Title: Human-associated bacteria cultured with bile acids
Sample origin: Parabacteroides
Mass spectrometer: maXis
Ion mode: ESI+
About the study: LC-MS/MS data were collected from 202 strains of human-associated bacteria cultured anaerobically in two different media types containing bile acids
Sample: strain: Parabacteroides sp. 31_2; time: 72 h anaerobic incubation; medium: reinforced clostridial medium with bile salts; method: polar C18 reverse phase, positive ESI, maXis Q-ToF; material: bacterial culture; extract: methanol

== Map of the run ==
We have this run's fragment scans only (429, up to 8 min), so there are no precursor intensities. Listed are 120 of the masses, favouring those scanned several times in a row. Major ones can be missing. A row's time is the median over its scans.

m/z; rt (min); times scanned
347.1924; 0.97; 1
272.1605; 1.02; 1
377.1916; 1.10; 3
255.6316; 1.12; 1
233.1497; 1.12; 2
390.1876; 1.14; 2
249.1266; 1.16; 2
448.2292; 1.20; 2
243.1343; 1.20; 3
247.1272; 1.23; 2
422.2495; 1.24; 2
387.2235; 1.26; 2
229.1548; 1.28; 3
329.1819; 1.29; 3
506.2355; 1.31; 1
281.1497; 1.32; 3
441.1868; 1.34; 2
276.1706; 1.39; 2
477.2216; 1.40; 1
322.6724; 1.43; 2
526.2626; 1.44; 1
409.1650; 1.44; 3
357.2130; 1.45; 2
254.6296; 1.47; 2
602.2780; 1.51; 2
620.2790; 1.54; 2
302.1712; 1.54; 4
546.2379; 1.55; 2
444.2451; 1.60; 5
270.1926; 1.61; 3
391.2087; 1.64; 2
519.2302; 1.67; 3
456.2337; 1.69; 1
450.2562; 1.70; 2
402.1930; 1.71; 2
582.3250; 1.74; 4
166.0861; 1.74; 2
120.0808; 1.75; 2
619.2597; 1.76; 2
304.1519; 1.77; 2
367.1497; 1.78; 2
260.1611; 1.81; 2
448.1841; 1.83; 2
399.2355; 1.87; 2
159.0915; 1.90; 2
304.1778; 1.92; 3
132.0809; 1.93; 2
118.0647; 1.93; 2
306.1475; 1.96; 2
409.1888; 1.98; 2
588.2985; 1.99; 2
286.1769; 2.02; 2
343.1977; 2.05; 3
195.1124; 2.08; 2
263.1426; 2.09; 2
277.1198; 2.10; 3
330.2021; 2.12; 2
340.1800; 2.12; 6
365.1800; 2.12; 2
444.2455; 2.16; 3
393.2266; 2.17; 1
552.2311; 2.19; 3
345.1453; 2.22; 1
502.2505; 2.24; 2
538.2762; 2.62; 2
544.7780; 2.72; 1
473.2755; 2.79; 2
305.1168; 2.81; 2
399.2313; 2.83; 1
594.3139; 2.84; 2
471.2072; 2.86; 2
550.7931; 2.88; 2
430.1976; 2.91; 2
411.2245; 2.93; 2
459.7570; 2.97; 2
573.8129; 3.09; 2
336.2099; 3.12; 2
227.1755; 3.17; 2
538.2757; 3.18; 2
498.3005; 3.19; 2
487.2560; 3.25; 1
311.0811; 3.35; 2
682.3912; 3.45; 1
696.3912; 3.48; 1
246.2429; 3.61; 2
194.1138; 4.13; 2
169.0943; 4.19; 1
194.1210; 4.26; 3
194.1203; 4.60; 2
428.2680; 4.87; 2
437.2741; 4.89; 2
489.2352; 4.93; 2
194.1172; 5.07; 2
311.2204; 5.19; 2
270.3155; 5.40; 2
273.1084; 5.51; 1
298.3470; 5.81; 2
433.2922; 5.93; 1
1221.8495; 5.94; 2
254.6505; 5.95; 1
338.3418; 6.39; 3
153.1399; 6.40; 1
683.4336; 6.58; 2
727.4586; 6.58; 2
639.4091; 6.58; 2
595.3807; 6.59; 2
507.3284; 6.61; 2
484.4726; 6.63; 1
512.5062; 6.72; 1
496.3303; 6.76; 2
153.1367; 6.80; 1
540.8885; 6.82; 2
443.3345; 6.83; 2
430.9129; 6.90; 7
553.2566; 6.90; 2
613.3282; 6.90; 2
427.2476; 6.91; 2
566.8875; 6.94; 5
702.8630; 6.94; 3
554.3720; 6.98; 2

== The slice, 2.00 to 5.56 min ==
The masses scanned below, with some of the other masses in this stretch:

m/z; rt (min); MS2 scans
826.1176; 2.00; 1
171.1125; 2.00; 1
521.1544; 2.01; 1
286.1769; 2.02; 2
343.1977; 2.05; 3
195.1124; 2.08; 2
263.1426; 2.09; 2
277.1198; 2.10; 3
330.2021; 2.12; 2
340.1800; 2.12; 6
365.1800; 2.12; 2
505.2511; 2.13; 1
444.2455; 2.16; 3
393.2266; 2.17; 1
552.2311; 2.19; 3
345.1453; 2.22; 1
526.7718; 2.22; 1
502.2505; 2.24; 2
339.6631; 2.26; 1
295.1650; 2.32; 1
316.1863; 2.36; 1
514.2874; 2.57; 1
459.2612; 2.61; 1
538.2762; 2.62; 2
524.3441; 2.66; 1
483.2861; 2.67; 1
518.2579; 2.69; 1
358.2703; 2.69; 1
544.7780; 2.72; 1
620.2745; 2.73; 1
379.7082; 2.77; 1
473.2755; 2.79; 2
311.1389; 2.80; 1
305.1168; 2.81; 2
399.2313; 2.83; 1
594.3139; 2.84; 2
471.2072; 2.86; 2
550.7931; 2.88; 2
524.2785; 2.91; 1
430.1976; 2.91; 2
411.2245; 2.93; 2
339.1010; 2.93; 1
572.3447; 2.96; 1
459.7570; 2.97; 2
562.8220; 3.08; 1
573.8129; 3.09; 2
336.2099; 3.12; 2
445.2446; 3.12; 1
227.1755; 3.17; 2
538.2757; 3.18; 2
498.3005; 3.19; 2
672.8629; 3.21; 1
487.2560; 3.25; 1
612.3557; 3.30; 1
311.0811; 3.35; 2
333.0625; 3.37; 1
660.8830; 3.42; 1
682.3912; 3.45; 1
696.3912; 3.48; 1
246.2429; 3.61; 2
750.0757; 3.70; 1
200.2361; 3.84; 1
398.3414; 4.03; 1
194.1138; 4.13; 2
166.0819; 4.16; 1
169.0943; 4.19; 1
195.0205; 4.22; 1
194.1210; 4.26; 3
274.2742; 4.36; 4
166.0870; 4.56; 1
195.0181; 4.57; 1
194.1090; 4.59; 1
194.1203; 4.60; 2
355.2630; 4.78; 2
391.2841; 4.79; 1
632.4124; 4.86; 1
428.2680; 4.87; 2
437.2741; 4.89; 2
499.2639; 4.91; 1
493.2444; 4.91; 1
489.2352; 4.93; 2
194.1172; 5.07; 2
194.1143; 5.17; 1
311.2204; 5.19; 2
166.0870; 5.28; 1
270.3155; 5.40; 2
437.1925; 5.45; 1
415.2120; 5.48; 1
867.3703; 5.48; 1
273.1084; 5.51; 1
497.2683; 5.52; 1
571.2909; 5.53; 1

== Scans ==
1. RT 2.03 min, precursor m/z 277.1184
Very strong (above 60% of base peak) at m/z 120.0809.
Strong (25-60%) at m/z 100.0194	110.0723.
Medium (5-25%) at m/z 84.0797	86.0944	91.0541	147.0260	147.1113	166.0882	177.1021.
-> Likely formula C14H16N2O4 ([M+H]+, ion C14H17N2O4+). Confidence 0.93. Likely class: Carboxylic acids and derivatives.
Peaks:
- 91.0541 = C7H7+ loss of C7H10N2O4
- 120.0809 = C8H10N+ loss of C6H7NO4
- 177.1021 = C10H13N2O+ loss of C4H4O3

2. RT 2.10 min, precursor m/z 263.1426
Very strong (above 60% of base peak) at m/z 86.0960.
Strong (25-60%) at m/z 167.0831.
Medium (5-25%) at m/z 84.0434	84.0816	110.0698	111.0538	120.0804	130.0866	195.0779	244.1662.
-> Likely formula C11H22N2O3S ([M+H]+, ion C11H23N2O3S+). Confidence 0.92. Likely class: Carboxylic acids and derivatives. A better scan would help confirm this.
Structure candidates for C11H22N2O3S [M+H]+, most likely first:
- 15% Leu-met, CSCCC(NC(=O)C(N)CC(C)C)C(=O)O
- 5% H-Ile-Met-OH, CCC(C)C(N)C(=O)NC(CCSC)C(=O)O
- 80% none of these
Peaks:
- 84.0816 = C5H10N+ loss of C6H13NO3S
- 86.0960 = C5H12N+ loss of C6H11NO3S
- 120.0804 = C8H10N+
- 130.0866 = C6H12NO2+ loss of C5H11NOS

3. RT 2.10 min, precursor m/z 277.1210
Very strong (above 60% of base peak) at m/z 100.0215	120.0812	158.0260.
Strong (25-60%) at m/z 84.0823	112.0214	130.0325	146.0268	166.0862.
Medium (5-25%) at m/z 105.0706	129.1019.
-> Small ions: 120.0812 C8H10N+, 105.0706 C8H9+. No confident formula. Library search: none.

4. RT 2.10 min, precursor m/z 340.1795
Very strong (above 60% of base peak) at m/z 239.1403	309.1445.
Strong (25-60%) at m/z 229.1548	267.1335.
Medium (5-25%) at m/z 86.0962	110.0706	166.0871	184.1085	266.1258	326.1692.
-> Small ions: 166.0871 C9H12NO2+, 110.0706 C5H8N3+, 86.0962 C5H12N+. No confident formula. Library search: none.

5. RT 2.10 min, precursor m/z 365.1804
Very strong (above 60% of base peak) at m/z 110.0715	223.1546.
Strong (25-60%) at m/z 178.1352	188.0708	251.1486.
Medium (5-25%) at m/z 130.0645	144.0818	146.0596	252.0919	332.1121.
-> Small ions: 130.0645 C9H8N+. No confident formula. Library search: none.

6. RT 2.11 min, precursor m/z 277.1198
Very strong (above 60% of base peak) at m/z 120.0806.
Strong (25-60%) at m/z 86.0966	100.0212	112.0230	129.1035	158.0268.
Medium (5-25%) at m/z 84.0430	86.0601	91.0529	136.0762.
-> Tentative composition C14H17N2O4+. A better scan would help confirm this.

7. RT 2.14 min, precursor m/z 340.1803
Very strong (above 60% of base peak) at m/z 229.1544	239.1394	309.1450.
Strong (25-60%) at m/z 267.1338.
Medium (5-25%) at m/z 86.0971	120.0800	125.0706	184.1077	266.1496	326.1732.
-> Small ions: 120.0800 C8H10N+, 86.0971 C5H12N+. No confident formula. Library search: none.

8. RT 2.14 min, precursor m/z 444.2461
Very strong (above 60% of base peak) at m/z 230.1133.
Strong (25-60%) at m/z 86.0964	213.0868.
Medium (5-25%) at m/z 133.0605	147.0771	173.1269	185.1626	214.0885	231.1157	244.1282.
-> Likely formula C19H33N5O7 ([M+H]+, ion C19H34N5O7+). Confidence 0.90.
Peaks:
- 86.0964 = C5H12N+
- 133.0605 = C4H9N2O3+
- 147.0771 = C5H11N2O3+
- 213.0868 = C9H13N2O4+
- 230.1133 = C9H16N3O4+
- 244.1282 = C10H18N3O4+

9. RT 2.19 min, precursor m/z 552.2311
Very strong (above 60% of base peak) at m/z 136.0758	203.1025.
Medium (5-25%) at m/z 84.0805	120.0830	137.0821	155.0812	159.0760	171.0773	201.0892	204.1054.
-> Likely formula C24H33N5O10 ([M+H]+, ion C24H34N5O10+). Confidence 0.89. Likely class: Polypeptides. A better scan would help confirm this.
Structure candidates for C24H33N5O10 [M+H]+, most likely first:
- 44% CC(NC(=O)C(N)CC(=O)O)C(=O)NC(Cc1ccc(O)cc1)C(=O)N1CCCC1C(=O)NC(CO)C(=O)O
- 56% none of these
Peaks:
- 84.0805 = C5H10N+
- 136.0758 = C8H10NO+
- 155.0812 = C7H11N2O2+
- 159.0760 = C6H11N2O3+
- 171.0773 = C7H11N2O3+
- 203.1025 = C8H15N2O4+

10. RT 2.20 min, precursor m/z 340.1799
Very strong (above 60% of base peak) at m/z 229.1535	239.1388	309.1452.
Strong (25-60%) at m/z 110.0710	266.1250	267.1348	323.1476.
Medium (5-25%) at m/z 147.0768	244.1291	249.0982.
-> Small ions: 110.0710 C5H8N3+. No confident formula. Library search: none.

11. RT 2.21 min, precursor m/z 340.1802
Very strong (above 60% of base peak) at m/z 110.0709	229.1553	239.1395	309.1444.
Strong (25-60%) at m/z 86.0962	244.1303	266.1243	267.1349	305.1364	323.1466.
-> Small ions: 110.0709 C5H8N3+, 86.0962 C5H12N+. No confident formula. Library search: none.

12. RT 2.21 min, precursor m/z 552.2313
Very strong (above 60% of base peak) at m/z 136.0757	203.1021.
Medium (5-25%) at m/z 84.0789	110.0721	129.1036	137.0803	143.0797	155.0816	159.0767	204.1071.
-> Tentatively CC(NC(=O)C(N)CC(=O)O)C(=O)NC(Cc1ccc(O)cc1)C(=O)N1CCCC1C(=O)NC(CO)C(=O)O or a related isomer (C24H33N5O10, [M+H]+). Confidence 0.51. Likely class: Polypeptides.
Structure candidates for C24H33N5O10 [M+H]+, most likely first:
- 7% CC(NC(=O)C(N)CC(=O)O)C(=O)NC(Cc1ccc(O)cc1)C(=O)N1CCCC1C(=O)NC(CO)C(=O)O
- 3% NCC(=O)NC(CCC(=O)O)C(=O)NC(Cc1ccc(O)cc1)C(=O)N1CCCC1C(=O)NC(CO)C(=O)O (in silico)
- 90% none of these
Peaks:
- 110.0721 = C5H8N3+
- 136.0757 = C8H10NO+
- 155.0816 = C7H11N2O2+
- 159.0767 = C6H11N2O3+
- 203.1021 = C8H15N2O4+

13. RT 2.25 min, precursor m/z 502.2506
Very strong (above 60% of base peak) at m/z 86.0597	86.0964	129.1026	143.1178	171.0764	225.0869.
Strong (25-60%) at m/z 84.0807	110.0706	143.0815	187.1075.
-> Tentative composition C21H36N5O9+. This spectrum alone may not be enough to confirm it. Confidence 0.64.
Peaks:
- 84.0807 = C5H10N+
- 86.0597 = C4H8NO+
- 86.0964 = C5H12N+
- 110.0706 = C5H8N3+
- 129.1026 = C6H13N2O+
- 143.0815 = C6H11N2O2+
- 143.1178 = C7H15N2O+
- 171.0764 = C7H11N2O3+
- 187.1075 = C8H15N2O3+
- 225.0869 = C10H13N2O4+

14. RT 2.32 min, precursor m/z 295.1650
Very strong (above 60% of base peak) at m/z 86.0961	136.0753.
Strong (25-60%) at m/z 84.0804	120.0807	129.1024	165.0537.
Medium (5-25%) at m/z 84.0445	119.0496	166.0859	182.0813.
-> H-Leu-Tyr-OH, CC(C)CC(N)C(=O)NC(Cc1ccc(O)cc1)C(=O)O or a close isomer (C15H22N2O4, [M+H]+). Confidence 0.92. Likely class: Carboxylic acids and derivatives.
Structure candidates for C15H22N2O4 [M+H]+, most likely first:
- 44% H-Leu-Tyr-OH, CC(C)CC(N)C(=O)NC(Cc1ccc(O)cc1)C(=O)O
- 7% Ile-Tyr, CCC(C)C(N)C(=O)NC(Cc1ccc(O)cc1)C(=O)O
- 49% none of these
Peaks:
- 84.0445 = C4H6NO+
- 84.0804 = C5H10N+
- 86.0961 = C5H12N+
- 119.0496 = C8H7O+ loss of C7H16N2O3
- 120.0807 = C8H10N+ loss of C7H13NO4
- 129.1024 = C6H13N2O+ loss of C9H10O3
- 136.0753 = C8H10NO+ loss of C7H13NO3
- 165.0537 = C9H9O3+ loss of C6H14N2O
- 166.0859 = C9H12NO2+ loss of C6H11NO2
- 182.0813 = C9H12NO3+ loss of C6H11NO

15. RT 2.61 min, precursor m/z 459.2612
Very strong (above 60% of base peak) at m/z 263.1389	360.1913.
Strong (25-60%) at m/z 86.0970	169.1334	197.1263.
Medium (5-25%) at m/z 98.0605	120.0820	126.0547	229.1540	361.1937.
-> Likely formula C24H34N4O5 ([M+H]+, ion C24H35N4O5+). Confidence 0.95. Likely class: Polypeptides.
Structure candidates for C24H34N4O5 [M+H]+, most likely first:
- 23% CC(C)C(N)C(=O)N1CCCC1C(=O)N1CCCC1C(=O)NC(Cc1ccccc1)C(=O)O (in silico)
- 77% none of these
Peaks:
- 86.0970 = C5H12N+
- 98.0605 = C5H8NO+
- 126.0547 = C6H8NO2+
- 169.1334 = C9H17N2O+
- 229.1540 = C11H21N2O3+
- 263.1389 = C14H19N2O3+ loss of C10H16N2O2
- 360.1913 = C19H26N3O4+ loss of C5H9NO

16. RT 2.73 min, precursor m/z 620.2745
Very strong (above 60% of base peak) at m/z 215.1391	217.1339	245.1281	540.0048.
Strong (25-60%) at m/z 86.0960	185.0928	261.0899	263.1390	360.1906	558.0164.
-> Likely formula C29H41N5O8S ([M+H]+, ion C29H42N5O8S+). Confidence 0.93. Likely class: Polypeptides.
Structure candidates for C29H41N5O8S [M+H]+, most likely first:
- 12% CSCCC(NC(=O)C(N)CCC(=O)O)C(=O)N1CCCC1C(=O)NC(Cc1ccccc1)C(=O)N1CCCC1C(=O)O (in silico)
- 3% CSCCC(N)C(=O)NC(CCC(=O)O)C(=O)N1CCCC1C(=O)NC(Cc1ccccc1)C(=O)N1CCCC1C(=O)O (in silico)
- 85% none of these
Peaks:
- 86.0960 = C5H12N+
- 185.0928 = C8H13N2O3+
- 215.1391 = C10H19N2O3+
- 217.1339 = C13H17N2O+
- 245.1281 = C14H17N2O2+
- 263.1390 = C14H19N2O3+

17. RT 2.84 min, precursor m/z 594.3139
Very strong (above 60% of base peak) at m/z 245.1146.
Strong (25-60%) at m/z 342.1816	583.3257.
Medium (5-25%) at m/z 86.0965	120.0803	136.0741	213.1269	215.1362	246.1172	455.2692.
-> Small ions: 120.0803 C8H10N+, 86.0965 C5H12N+. No confident formula. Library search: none.

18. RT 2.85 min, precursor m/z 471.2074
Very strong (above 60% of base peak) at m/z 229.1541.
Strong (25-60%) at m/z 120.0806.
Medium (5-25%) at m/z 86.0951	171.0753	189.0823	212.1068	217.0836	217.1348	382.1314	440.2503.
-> Small ions: 120.0806 C8H10N+. No confident formula. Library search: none.

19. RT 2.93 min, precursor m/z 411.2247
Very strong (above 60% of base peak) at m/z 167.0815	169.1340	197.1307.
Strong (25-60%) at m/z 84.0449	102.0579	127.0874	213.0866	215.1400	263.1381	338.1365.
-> Tentative composition C19H31N4O6+. A better scan would help confirm this. Confidence 0.78.
Peaks:
- 84.0449 = C4H6NO+
- 127.0874 = C6H11N2O+
- 167.0815 = C8H11N2O2+
- 169.1340 = C9H17N2O+
- 213.0866 = C9H13N2O4+ loss of C10H18N2O2
- 215.1400 = C10H19N2O3+ loss of C9H12N2O3
- 263.1381 = C14H19N2O3+ loss of C5H12N2O3
- 338.1365 = C15H20N3O6+ loss of C4H11N

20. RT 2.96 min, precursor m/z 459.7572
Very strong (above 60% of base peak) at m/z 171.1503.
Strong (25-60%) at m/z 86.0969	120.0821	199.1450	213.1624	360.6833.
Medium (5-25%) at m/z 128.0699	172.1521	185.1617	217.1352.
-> Small ions: 86.0969 C5H12N+. No confident formula. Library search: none.

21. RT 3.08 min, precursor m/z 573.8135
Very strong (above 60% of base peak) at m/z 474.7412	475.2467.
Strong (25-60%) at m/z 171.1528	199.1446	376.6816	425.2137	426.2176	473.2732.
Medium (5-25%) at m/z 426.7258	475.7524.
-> No confident formula. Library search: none.

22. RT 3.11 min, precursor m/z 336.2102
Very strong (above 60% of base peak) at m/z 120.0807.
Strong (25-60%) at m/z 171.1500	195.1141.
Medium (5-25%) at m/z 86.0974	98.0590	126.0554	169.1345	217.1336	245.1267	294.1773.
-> Small ions: 171.1500 C9H19N2O+, 169.1345 C9H17N2O+, 126.0554 C6H8NO2+, 120.0807 C8H10N+, 86.0974 C5H12N+. No confident formula. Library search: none.

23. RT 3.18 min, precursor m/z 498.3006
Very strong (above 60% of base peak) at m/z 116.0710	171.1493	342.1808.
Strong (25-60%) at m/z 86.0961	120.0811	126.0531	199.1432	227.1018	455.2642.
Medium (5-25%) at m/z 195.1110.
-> Small ions: 120.0811 C8H10N+, 116.0710 C5H10NO2+, 86.0961 C5H12N+. No confident formula. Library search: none.

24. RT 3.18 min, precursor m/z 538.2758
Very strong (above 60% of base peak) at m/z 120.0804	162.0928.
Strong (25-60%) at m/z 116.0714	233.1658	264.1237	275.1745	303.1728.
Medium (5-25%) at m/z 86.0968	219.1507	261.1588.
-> Likely formula C26H39N3O9 ([M+H]+, ion C26H40N3O9+). A better scan would help confirm this. Confidence 0.79.
Peaks:
- 86.0968 = C5H12N+
- 116.0714 = C5H10NO2+
- 120.0804 = C8H10N+
- 233.1658 = C14H21N2O+
- 261.1588 = C15H21N2O2+
- 264.1237 = C14H18NO4+
- 275.1745 = C16H23N2O2+

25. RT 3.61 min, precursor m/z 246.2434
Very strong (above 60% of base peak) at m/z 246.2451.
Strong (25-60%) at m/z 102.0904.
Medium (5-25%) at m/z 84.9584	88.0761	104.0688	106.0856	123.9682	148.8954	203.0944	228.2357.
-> Small ions: 106.0856 C4H12NO2+, 88.0761 C4H10NO+. Formula candidates: C14H32NO2+, score 0.29. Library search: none.

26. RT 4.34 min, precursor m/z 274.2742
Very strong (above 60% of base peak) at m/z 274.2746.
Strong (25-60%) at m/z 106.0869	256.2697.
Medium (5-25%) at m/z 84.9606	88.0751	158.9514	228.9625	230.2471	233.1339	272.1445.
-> The ion is C16H36NO2+.

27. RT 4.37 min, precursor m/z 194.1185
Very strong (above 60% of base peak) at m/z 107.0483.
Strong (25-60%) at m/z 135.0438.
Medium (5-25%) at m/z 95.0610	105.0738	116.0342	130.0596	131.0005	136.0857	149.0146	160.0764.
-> The ion is C11H16NO2+. A better scan would help confirm this. Confidence 0.97.
Peaks:
- 107.0483 = C7H7O+ loss of C4H9NO
- 135.0438 = C8H7O2+ loss of C3H9N
- 160.0764 = C10H10NO+

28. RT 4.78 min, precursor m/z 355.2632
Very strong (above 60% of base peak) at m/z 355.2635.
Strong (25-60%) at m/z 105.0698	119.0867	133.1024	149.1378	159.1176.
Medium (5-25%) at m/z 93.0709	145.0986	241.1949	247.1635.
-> Tentative composition C24H35O2+.

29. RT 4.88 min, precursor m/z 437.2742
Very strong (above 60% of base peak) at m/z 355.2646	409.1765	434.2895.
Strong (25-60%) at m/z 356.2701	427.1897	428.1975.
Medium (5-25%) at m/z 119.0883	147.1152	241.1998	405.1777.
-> Tentative composition C25H41O4S+. A better scan would help confirm this. Some main peaks are unassigned, so the spectrum may be mixed.

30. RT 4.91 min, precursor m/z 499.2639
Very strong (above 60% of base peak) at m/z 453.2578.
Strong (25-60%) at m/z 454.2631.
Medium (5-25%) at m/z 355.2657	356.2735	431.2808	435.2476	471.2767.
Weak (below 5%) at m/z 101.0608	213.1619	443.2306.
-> Tentative composition C27H40NaO7+. A better scan would help confirm this.

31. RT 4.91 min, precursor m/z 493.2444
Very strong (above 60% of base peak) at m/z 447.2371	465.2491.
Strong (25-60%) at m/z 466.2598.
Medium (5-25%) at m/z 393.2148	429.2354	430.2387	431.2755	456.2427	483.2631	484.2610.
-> Tentative composition C27H33N4O5+. A better scan would help confirm this. Confidence 0.83.
Peaks:
- 393.2148 = C19H29N4O5+ loss of C8H4
- 430.2387 = C26H30N4O2+•
- 447.2371 = C26H31N4O3+ loss of CH2O2
- 465.2491 = C26H33N4O4+ loss of CO

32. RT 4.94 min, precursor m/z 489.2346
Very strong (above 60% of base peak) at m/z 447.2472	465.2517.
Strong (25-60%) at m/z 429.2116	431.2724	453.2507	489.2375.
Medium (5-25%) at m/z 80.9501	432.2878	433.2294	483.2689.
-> Mass differences fit C2H4O2 to 429.2116. No confident formula. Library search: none.

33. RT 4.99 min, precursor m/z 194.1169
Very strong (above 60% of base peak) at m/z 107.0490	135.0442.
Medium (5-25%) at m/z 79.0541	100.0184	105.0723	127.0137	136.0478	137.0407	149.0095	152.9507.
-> The ion is C11H16NO2+. A better scan would help confirm this. Confidence 0.98.
Structure candidates for C11H16NO2 [M]+, most likely first:
- 24% (4-carboxyphenyl)methyl-trimethylazanium, C[N+](C)(C)Cc1ccc(C(=O)O)cc1
- 76% none of these
Peaks:
- 79.0541 = C6H7+ loss of C5H9NO2
- 107.0490 = C7H7O+ loss of C4H9NO
- 135.0442 = C8H7O2+ loss of C3H9N

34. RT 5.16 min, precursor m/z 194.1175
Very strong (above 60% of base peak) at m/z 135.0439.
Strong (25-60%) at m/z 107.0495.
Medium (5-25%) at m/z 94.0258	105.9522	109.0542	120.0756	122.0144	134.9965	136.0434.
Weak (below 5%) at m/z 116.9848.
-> The ion is C11H16NO2+. A better scan would help confirm this. Confidence 0.97.
Peaks:
- 107.0495 = C7H7O+ loss of C4H9NO
- 135.0439 = C8H7O2+ loss of C3H9N

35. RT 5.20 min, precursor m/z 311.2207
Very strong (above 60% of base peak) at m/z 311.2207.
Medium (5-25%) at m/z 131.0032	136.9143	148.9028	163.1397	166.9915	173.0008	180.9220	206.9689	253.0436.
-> Tentative composition C16H32NaO4+. Another ion of the same compound would help confirm this.

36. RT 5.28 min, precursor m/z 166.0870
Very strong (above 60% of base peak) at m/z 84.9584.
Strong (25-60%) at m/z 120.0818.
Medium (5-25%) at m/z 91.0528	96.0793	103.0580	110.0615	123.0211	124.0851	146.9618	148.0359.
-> Tentative composition C9H12NO2+. A better scan would help confirm this. Some main peaks are unassigned, so the spectrum may be mixed.

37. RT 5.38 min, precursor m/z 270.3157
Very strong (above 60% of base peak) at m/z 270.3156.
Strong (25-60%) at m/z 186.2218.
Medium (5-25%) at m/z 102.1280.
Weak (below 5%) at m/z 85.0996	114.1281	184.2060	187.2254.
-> The ion is C18H40N+. A better scan would help confirm this. Confidence 0.97.
Peaks:
- 102.1280 = C6H16N+ loss of C12H24
- 114.1281 = C7H16N+ loss of C11H24
- 184.2060 = C12H26N+ loss of C6H14
- 186.2218 = C12H28N+ loss of C6H12
- 270.3156 = precursor

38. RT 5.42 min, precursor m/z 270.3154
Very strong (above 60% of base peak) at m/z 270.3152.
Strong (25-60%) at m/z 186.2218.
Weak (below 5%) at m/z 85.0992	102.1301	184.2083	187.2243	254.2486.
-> The ion is C18H40N+. Confidence 0.98. Likely class: Organonitrogen compounds. A better scan would help confirm this.
Peaks:
- 186.2218 = C12H28N+ loss of C6H12
- 270.3152 = precursor

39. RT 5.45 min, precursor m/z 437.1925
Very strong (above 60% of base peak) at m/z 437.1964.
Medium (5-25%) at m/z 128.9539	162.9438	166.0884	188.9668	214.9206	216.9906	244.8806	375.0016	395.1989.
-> Tentative composition C24H30NaO6+. A better scan would help confirm this.

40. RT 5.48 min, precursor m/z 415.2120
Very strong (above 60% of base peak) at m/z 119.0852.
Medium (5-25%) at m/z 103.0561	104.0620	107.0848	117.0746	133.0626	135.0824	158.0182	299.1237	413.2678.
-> Likely formula C24H30O6 ([M+H]+, ion C24H31O6+). Confidence 0.81.
Peaks:
- 107.0848 = C8H11+
- 119.0852 = C9H11+

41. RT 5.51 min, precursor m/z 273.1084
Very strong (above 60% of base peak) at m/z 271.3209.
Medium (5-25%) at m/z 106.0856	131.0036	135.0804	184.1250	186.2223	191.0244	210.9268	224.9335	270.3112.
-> Small ions: 106.0856 C4H12NO2+. No confident formula. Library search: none.

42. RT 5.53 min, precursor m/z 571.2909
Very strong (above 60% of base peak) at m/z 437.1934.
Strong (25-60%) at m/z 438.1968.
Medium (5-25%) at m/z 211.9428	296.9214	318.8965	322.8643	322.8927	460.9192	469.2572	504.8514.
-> Tentative composition C32H43O9+. A better scan would help confirm this. Confidence 0.77.
Peaks:
- 437.1934 = C26H29O6+ loss of C6H14O3
- 469.2572 = C28H37O6+ loss of C4H6O3

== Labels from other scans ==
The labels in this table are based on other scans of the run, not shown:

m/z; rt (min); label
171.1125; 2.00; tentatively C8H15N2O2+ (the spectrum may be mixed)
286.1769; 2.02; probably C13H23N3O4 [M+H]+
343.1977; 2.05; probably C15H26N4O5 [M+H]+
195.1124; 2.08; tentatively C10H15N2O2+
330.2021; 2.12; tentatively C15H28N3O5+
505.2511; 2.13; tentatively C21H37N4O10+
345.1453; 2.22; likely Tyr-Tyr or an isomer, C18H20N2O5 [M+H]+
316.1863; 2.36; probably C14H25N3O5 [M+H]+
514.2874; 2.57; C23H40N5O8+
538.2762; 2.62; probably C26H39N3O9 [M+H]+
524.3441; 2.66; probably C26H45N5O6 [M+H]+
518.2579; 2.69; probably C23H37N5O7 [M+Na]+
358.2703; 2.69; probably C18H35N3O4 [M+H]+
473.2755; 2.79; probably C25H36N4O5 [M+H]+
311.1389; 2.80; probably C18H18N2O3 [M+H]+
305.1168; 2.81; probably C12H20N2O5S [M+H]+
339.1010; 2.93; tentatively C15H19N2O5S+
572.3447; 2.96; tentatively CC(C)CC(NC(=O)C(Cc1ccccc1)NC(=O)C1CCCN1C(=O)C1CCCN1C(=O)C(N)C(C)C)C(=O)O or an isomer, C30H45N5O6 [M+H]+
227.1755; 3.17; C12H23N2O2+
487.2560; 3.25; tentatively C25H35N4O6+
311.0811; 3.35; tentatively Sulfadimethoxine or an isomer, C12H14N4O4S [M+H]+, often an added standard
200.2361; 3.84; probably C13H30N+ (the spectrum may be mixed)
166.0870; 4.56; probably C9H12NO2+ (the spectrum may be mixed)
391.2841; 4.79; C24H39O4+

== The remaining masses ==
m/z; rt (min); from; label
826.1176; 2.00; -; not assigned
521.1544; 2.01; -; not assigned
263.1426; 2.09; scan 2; probably C11H22N2O3S [M+H]+
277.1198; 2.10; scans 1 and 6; probably C14H16N2O4 [M+H]+
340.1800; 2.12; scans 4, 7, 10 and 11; not assigned
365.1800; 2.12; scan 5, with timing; probably [M+Na]+ of the molecule that gives 343.1977 (C15H26N4O5)
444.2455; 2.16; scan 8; probably C19H33N5O7 [M+H]+
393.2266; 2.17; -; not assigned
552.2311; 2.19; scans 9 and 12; tentatively CC(NC(=O)C(N)CC(=O)O)C(=O)NC(Cc1ccc(O)cc1)C(=O)N1CCCC1C(=O)NC(CO)C(=O)O or an isomer, C24H33N5O10 [M+H]+
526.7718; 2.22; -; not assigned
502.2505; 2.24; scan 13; tentatively C21H36N5O9+
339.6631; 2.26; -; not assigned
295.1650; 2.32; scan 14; H-Leu-Tyr-OH or an isomer, C15H22N2O4 [M+H]+
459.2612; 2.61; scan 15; probably C24H34N4O5 [M+H]+
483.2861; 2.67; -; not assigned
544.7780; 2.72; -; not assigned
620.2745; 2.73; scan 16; probably C29H41N5O8S [M+H]+
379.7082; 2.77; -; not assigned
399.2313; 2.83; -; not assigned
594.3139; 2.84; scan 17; not assigned
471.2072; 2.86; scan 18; not assigned
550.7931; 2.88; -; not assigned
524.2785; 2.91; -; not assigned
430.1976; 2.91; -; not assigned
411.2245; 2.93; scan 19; tentatively C19H31N4O6+
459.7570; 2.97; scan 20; not assigned
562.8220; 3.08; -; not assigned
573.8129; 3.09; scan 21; not assigned
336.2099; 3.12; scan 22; not assigned
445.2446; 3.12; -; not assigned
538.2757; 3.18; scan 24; probably C26H39N3O9 [M+H]+
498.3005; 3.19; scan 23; not assigned
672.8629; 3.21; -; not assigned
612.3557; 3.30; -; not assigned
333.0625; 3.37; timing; probably [M+Na]+ of the molecule that gives 311.0811 (tentatively Sulfadimethoxine or an isomer), often an added standard
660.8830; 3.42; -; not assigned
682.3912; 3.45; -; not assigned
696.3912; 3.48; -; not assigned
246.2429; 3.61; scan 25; not assigned
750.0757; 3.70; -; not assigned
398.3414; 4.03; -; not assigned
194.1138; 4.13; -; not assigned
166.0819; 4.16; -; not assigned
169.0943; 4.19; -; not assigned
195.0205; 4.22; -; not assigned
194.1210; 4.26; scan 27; probably C11H16NO2+
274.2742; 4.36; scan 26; probably C16H36NO2+
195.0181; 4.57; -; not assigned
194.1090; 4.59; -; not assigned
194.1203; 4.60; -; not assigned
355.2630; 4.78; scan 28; tentatively C24H35O2+
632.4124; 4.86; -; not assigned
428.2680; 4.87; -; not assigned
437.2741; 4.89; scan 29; tentatively C25H41O4S+ (the spectrum may be mixed)
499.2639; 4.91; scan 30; tentatively C27H40NaO7+
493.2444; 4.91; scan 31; tentatively C27H33N4O5+
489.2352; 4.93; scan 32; not assigned
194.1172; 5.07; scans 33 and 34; probably C11H16NO2+
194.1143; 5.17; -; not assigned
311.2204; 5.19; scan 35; tentatively C16H32NaO4+
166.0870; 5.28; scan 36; tentatively C9H12NO2+ (the spectrum may be mixed)
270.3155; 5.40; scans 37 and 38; probably C18H40N+
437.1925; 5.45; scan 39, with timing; probably [M+Na]+ of the molecule that gives 415.2120 (C24H30O6)
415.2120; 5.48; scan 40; probably C24H30O6 [M+H]+
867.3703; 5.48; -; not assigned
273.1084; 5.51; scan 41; not assigned
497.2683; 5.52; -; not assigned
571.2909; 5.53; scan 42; tentatively C32H43O9+

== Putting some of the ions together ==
- At 2.05 min, 2 masses probably come from one molecule, C15H26N4O5: 343.1977 [M+H]+ and 365.1800 [M+Na]+.
- At 3.35 min, 2 masses probably come from one molecule, tentatively Sulfadimethoxine or an isomer (C12H14N4O4S), often an added standard: 311.0811 [M+H]+ and 333.0625 [M+Na]+.
- At 5.48 min, 2 masses probably come from one molecule, C24H30O6: 415.2120 [M+H]+ and 437.1925 [M+Na]+.